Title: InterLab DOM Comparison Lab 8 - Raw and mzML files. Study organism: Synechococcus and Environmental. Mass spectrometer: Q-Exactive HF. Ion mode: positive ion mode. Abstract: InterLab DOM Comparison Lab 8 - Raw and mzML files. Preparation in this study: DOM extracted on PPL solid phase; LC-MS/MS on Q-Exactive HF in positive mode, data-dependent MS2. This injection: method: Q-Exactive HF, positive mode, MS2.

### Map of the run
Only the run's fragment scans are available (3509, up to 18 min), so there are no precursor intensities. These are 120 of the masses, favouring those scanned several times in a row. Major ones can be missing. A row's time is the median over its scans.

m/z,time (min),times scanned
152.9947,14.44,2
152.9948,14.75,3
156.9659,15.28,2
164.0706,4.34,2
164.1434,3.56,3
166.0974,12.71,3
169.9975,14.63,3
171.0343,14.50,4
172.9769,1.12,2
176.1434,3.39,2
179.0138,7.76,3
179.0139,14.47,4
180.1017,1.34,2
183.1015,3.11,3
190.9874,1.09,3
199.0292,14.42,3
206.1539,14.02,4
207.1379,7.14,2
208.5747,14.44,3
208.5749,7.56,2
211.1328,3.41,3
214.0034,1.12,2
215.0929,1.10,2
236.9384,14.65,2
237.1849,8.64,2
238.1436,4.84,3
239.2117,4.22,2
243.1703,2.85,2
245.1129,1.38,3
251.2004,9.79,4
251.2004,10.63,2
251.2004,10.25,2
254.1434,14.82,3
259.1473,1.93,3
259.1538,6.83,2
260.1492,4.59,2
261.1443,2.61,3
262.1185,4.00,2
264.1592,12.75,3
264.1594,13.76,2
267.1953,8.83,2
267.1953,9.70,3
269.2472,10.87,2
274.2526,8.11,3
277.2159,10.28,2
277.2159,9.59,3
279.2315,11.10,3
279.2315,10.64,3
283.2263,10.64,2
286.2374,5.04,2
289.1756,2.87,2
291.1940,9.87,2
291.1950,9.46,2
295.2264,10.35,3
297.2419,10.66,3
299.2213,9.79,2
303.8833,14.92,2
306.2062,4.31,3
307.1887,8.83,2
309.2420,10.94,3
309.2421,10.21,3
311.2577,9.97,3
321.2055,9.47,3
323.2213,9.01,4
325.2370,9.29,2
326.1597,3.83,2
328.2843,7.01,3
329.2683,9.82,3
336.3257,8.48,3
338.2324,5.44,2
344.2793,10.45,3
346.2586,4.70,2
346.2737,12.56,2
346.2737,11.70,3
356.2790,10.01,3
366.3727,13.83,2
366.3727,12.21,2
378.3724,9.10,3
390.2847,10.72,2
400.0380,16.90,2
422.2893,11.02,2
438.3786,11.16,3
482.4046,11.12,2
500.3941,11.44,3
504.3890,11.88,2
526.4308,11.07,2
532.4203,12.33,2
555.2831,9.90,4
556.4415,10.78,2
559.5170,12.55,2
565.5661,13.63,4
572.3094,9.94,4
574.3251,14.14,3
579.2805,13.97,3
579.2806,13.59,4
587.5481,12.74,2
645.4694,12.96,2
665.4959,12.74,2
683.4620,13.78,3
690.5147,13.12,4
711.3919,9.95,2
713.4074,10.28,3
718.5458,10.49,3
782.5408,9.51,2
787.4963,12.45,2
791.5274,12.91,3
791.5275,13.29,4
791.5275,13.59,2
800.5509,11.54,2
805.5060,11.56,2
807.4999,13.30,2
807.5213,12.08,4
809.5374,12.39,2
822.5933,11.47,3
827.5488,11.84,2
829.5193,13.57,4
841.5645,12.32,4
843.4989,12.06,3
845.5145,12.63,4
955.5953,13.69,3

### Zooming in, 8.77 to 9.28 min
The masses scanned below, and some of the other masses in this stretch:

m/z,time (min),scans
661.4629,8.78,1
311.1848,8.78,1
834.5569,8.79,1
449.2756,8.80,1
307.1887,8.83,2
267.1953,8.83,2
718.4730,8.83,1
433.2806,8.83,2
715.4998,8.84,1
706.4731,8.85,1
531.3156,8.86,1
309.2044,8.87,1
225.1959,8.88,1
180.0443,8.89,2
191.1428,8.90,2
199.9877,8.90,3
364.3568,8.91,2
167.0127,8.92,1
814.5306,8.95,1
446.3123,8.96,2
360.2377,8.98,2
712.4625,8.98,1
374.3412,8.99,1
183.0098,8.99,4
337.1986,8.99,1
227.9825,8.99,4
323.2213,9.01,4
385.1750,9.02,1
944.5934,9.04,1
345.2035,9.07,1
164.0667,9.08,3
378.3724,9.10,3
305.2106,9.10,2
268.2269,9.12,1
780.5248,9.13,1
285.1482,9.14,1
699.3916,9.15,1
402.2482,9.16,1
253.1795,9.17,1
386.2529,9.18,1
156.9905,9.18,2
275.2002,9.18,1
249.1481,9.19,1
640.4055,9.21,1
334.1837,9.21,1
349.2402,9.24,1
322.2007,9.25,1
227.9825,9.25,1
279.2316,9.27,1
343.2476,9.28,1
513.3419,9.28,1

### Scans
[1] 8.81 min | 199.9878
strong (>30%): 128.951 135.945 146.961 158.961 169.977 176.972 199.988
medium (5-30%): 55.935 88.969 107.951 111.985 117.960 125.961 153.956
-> Likely inorganic or metal-containing ion. (p = 0.80)

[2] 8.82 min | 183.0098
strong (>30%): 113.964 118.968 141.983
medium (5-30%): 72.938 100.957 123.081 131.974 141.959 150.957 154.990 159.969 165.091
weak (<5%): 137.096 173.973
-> Likely inorganic or metal-containing ion. (p = 0.80)

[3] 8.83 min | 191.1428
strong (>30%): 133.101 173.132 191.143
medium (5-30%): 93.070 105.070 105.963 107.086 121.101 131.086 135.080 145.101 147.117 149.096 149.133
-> Ion formula C13H19O+; adduct and structure open. (p = 1.00).
Peaks: 93.070 C7H9+ (loss of C6H10O); 105.070 C8H9+ (loss of C5H10O); 107.086 C8H11+ (loss of C5H8O); 121.101 C9H13+ (loss of C4H6O); 131.086 C10H11+ (loss of C3H8O); 133.101 C10H13+ (loss of C3H6O); 135.080 C9H11O+ (loss of C4H8); 145.101 C11H13+ (loss of C2H6O); 147.117 C11H15+ (loss of C2H4O); 149.096 C10H13O+ (loss of C3H6); 149.133 C11H17+ (loss of C2H2O); 173.132 C13H17+ (loss of H2O); 191.143 precursor

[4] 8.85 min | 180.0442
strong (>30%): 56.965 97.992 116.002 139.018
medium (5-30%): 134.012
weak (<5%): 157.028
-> Reads as calcium adduct ion (CaC6H10N3O+). (p = 0.94)

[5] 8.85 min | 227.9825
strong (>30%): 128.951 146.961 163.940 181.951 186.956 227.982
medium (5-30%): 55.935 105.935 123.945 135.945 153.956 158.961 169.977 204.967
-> Likely inorganic or metal-containing ion. (p = 0.80)

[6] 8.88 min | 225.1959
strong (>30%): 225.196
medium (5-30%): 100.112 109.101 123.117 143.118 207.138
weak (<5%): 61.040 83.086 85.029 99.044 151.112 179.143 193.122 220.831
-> [M+H]+ of C13H24N2O; probably Dicyclohexylurea, O=C(NC1CCCCC1)NC1CCCCC1 or a near isomer. (p = 0.74).
Candidates for C13H24N2O [M+H]+, with the chance of each: Dicyclohexylurea, O=C(NC1CCCCC1)NC1CCCCC1 (50%); not listed (50%)
Peaks: 83.086 C6H11+ (loss of C7H14N2O); 100.112 C6H14N+ (loss of C7H11NO); 109.101 C8H13+ (loss of C5H12N2O); 123.117 C9H15+ (loss of C4H10N2O); 143.118 C7H15N2O+ (loss of C6H10); 151.112 C10H15O+ (loss of C3H10N2); 179.143 C12H19O+ (loss of CH6N2); 225.196 precursor

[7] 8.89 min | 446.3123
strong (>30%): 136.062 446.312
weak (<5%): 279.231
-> Formula candidates: C24H40N5O3+, score 0.19. Small ions: 136.062 C5H6N5+.

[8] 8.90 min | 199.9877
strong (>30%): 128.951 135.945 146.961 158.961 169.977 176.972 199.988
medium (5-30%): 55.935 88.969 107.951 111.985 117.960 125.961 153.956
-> Likely inorganic or metal-containing ion. (p = 0.80)

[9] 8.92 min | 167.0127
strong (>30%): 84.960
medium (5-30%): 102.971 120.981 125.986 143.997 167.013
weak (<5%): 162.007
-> Likely inorganic or metal-containing ion. (p = 0.80)

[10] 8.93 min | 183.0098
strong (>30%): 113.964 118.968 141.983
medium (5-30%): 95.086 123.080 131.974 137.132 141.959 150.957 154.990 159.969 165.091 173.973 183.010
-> Likely inorganic or metal-containing ion. (p = 0.80)

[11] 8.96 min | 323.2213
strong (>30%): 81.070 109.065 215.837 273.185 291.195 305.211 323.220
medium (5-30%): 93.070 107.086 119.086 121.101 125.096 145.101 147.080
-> Neutral losses: H2O to 305.211, CH4O to 291.195. Small ions: 147.080 C10H11O+, 145.101 C11H13+, 125.096 C8H13O+, 121.101 C9H13+, 119.086 C9H11+, 109.065 C7H9O+, 107.086 C8H11+, 93.070 C7H9+, 81.070 C6H9+.

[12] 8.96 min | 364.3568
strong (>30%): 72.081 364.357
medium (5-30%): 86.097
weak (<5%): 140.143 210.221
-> Ion formula C24H46NO+; adduct and structure open. (p = 1.00).
Candidates for C24H47NO2 [M+H-H2O]+, with the chance of each: 3-methyl-2-[[(Z)-octadec-9-enyl]amino]pentanoic acid, CCCCCCCCC=CCCCCCCCCNC(C(=O)O)C(C)CC (8%); 4-methyl-2-[[(Z)-octadec-9-enyl]amino]pentanoic acid, CCCCCCCCC=CCCCCCCCCNC(CC(C)C)C(=O)O (5%); not listed (87%)
Peaks: 72.081 C4H10N+; 86.097 C5H12N+; 140.143 C9H18N+; 210.221 C14H28N+ (loss of C10H18O); 364.357 precursor

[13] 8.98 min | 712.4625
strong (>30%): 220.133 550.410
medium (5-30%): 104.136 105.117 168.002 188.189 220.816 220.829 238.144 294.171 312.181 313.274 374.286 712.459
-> Formula candidates: C38H66NO11+, score 0.72. If C38H66NO11+: assigned product ions: 550.410 C32H56NO6+, 374.286 C27H36N+, 313.274 C19H37O3+, 312.181 C16H26NO5+, 294.171 C16H24NO4+, 238.144 C13H20NO3+, 220.133 C13H18NO2+. Neutral losses: C6H10O5 to 550.410.

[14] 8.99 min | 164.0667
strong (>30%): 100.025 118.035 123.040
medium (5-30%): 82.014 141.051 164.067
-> Reads as magnesium adduct ion (MgC6H10N3O+). (p = 0.56)

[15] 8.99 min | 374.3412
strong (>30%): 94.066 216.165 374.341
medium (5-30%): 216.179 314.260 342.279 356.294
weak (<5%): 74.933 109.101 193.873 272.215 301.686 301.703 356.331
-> Likely formula C25H43NO ([M+H]+, ion C25H44NO+). (p = 0.86).
Peaks: 94.066 C6H8N+; 356.331 C25H42N+ (loss of H2O); 374.341 precursor

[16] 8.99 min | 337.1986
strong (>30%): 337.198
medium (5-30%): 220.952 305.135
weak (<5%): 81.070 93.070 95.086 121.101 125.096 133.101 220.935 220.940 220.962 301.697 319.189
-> Neutral losses: H2O to 319.189. Small ions: 133.101 C10H13+, 125.096 C8H13O+, 121.101 C9H13+, 95.086 C7H11+, 93.070 C7H9+, 81.070 C6H9+.

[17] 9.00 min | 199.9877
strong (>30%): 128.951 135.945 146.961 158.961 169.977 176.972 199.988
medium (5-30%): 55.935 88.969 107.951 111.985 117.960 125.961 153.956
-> Likely inorganic or metal-containing ion. (p = 0.80)

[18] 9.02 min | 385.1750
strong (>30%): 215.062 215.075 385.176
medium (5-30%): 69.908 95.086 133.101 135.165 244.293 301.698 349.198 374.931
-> Neutral losses: HCl to 349.198. Small ions: 133.101 C10H13+, 95.086 C7H11+.

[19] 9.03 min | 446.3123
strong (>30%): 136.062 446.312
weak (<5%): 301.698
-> Formula candidates: C24H40N5O3+, score 0.40. Small ions: 136.062 C5H6N5+.

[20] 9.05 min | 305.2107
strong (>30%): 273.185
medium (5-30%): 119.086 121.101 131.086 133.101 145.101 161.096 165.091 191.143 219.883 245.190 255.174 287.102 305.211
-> Ion formula C19H29O3+; adduct and structure open. (p = 1.00).
Candidates for C19H28O3 [M+H]+, with the chance of each: CCC=CC=C1C(=O)C=CC1CCCCCCCC(=O)OC (12%); not listed (88%)
Peaks: 119.086 C9H11+ (loss of C10H18O3); 121.101 C9H13+ (loss of C10H16O3); 131.086 C10H11+ (loss of C9H18O3); 133.101 C10H13+ (loss of C9H16O3); 145.101 C11H13+ (loss of C8H16O3); 161.096 C11H13O+ (loss of C8H16O2); 165.091 C10H13O2+ (loss of C9H16O); 191.143 C13H19O+ (loss of C6H10O2); 245.190 C17H25O+ (loss of C2H4O2); 255.174 C18H23O+; 273.185 C18H25O2+ (loss of CH4O); 305.211 precursor

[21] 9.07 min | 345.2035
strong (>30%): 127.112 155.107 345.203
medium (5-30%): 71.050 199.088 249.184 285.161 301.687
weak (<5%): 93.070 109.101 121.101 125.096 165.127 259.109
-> Ion formula C19H30NaO4+; adduct and structure open. This ion alone may not settle the call. (p = 0.97).
Peaks: 71.050 C4H7O+; 93.070 C7H9+; 109.101 C8H13+; 121.101 C9H13+; 125.096 C8H13O+; 127.112 C8H15O+; 155.107 C9H15O2+ (loss of C10H15NaO2); 165.127 C11H17O+ (loss of C8H13NaO3); 345.203 precursor

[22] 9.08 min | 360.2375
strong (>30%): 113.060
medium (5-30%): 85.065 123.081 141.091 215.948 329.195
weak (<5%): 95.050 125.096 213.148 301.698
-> Likely formula C18H30O6 ([M+NH4]+, ion C18H34NO6+). (p = 0.83).
Peaks: 85.065 C5H9O+; 113.060 C6H9O2+; 123.081 C8H11O+; 141.091 C8H13O2+; 213.148 C12H21O3+ (loss of C6H13NO3)

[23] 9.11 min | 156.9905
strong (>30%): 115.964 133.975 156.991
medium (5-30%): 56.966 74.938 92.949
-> Likely inorganic or metal-containing ion. (p = 0.80)

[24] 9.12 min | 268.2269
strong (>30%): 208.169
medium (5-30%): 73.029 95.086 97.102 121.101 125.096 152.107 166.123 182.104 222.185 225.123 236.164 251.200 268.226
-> Ion formula C16H30NO2+; adduct and structure open. (p = 0.97).
Peaks: 73.029 C3H5O2+ (loss of C13H25N); 95.086 C7H11+ (loss of C9H19NO2); 97.102 C7H13+ (loss of C9H17NO2); 121.101 C9H13+ (loss of C7H17NO2); 125.096 C8H13O+ (loss of C8H17NO); 152.107 C9H14NO+ (loss of C7H16O); 166.123 C10H16NO+ (loss of C6H14O); 208.169 C13H22NO+ (loss of C3H8O); 222.185 C14H24NO+ (loss of C2H6O); 251.200 C16H27O2+ (loss of NH3); 268.226 precursor

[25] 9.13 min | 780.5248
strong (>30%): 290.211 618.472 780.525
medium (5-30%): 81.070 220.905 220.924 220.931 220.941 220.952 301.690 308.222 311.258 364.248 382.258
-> Small ions: 81.070 C6H9+.

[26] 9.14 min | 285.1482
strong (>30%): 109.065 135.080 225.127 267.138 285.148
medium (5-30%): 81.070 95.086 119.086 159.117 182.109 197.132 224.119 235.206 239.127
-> Ion formula C18H21O3+; adduct and structure open. (p = 0.98).
Peaks: 81.070 C6H9+; 95.086 C7H11+ (loss of C11H10O3); 109.065 C7H9O+ (loss of C11H12O2); 119.086 C9H11+ (loss of C9H10O3); 135.080 C9H11O+ (loss of C9H10O2); 159.117 C12H15+ (loss of C6H6O3); 197.132 C15H17+ (loss of C3H4O3); 225.127 C16H17O+ (loss of C2H4O2); 267.138 C18H19O2+ (loss of H2O); 285.148 precursor

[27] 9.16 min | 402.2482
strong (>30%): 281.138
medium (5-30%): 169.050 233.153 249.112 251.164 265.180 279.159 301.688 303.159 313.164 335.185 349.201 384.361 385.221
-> Likely formula C20H32O7 ([M+NH4]+, ion C20H36NO7+). Much of the strong signal is not assigned to this ion.

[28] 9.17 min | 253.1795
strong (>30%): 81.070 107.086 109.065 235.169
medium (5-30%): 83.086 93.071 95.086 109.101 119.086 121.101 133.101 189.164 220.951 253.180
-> Ion formula C15H25O3+; adduct and structure open. (p = 1.00).
Peaks: 81.070 C6H9+ (loss of C9H16O3); 83.086 C6H11+ (loss of C9H14O3); 93.071 C7H9+ (loss of C8H16O3); 95.086 C7H11+ (loss of C8H14O3); 107.086 C8H11+ (loss of C7H14O3); 109.065 C7H9O+ (loss of C8H16O2); 109.101 C8H13+ (loss of C7H12O3); 119.086 C9H11+ (loss of C6H14O3); 121.101 C9H13+ (loss of C6H12O3); 133.101 C10H13+ (loss of C5H12O3); 189.164 C14H21+ (loss of CH2O2 + H2O); 235.169 C15H23O2+ (loss of H2O); 253.180 precursor

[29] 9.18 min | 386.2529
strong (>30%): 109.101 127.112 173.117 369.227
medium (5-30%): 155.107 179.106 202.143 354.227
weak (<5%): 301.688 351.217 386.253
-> Likely formula C20H32O6 ([M+NH4]+, ion C20H36NO6+). (p = 0.98).
Peaks: 109.101 C8H13+; 127.112 C8H15O+; 155.107 C9H15O2+; 173.117 C9H17O3+; 179.106 C11H15O2+; 202.143 C10H20NO3+ (loss of C10H16O3); 354.227 C19H32NO5+ (loss of CH4O); 386.253 precursor

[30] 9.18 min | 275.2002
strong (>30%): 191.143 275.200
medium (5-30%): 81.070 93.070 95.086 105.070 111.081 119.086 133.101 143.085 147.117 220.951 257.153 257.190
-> Ion formula C18H27O2+; adduct and structure open. (p = 0.99).
Peaks: 81.070 C6H9+ (loss of C12H18O2); 93.070 C7H9+ (loss of C11H18O2); 95.086 C7H11+ (loss of C11H16O2); 105.070 C8H9+ (loss of C10H18O2); 111.081 C7H11O+ (loss of C11H16O); 119.086 C9H11+ (loss of C9H16O2); 133.101 C10H13+ (loss of C8H14O2); 143.085 C11H11+ (loss of C7H16O2); 147.117 C11H15+ (loss of C7H12O2); 191.143 C13H19O+ (loss of C5H8O); 257.190 C18H25O+ (loss of H2O); 275.200 precursor

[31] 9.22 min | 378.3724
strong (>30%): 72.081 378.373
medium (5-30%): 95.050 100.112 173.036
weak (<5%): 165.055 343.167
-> Likely formula C25H47NO ([M+H]+, ion C25H48NO+). (p = 0.71).
Peaks: 72.081 C4H10N+; 95.050 C6H7O+; 100.112 C6H14N+; 378.373 precursor

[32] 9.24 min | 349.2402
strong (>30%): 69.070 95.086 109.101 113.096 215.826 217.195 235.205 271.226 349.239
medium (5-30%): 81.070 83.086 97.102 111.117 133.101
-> Small ions: 133.101 C10H13+, 113.096 C7H13O+, 111.117 C8H15+, 109.101 C8H13+, 97.102 C7H13+, 95.086 C7H11+, 83.086 C6H11+, 81.070 C6H9+.

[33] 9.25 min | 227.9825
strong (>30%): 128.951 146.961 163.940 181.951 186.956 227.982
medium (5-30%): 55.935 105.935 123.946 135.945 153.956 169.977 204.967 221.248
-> Likely inorganic or metal-containing ion. (p = 0.80)

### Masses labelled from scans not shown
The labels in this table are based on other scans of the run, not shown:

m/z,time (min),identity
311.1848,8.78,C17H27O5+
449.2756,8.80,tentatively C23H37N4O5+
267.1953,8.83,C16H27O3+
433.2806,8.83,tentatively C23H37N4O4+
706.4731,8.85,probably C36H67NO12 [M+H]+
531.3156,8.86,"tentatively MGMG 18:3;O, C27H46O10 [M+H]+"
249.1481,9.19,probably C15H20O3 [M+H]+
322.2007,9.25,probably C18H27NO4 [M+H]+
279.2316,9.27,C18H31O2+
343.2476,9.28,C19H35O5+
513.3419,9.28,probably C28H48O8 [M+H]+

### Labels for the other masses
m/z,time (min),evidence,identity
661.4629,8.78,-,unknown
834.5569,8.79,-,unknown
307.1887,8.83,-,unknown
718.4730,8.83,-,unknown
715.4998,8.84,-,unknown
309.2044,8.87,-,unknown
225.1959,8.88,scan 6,"likely Dicyclohexylurea or an isomer, C13H24N2O [M+H]+, usually a lab contaminant"
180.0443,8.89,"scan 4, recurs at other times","probably a calcium adduct ion (perhaps background, or a peak's tail)"
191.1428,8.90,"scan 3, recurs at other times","C13H19O+ (perhaps background, or a peak's tail)"
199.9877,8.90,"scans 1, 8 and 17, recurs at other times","probably an inorganic or metal-containing ion (perhaps background, or a peak's tail)"
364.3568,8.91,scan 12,C24H46NO+
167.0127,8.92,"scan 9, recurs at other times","probably an inorganic or metal-containing ion (perhaps background, or a peak's tail)"
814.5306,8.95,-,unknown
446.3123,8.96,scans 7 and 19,unknown
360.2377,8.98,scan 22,probably C18H30O6 [M+NH4]+
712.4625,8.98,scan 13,unknown
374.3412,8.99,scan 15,probably C25H43NO [M+H]+
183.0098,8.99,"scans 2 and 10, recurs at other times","probably an inorganic or metal-containing ion (perhaps background, or a peak's tail)"
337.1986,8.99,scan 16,unknown
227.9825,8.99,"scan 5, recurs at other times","probably an inorganic or metal-containing ion (perhaps background, or a peak's tail)"
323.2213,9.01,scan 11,unknown
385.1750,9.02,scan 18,unknown
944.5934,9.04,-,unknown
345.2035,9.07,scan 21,probably C19H30NaO4+
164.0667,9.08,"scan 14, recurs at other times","probably a magnesium adduct ion (perhaps background, or a peak's tail)"
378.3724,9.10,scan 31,probably C25H47NO [M+H]+
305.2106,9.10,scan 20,C19H29O3+
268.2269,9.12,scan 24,C16H30NO2+
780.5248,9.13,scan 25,unknown
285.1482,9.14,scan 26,C18H21O3+
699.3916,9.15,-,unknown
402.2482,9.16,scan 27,probably C20H32O7 [M+NH4]+ (the spectrum may be mixed)
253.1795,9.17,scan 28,C15H25O3+
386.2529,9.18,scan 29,probably C20H32O6 [M+NH4]+
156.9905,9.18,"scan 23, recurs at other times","probably an inorganic or metal-containing ion (perhaps background, or a peak's tail)"
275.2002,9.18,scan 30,C18H27O2+
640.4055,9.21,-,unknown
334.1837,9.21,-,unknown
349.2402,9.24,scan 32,unknown
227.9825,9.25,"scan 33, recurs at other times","probably an inorganic or metal-containing ion (perhaps background, or a peak's tail)"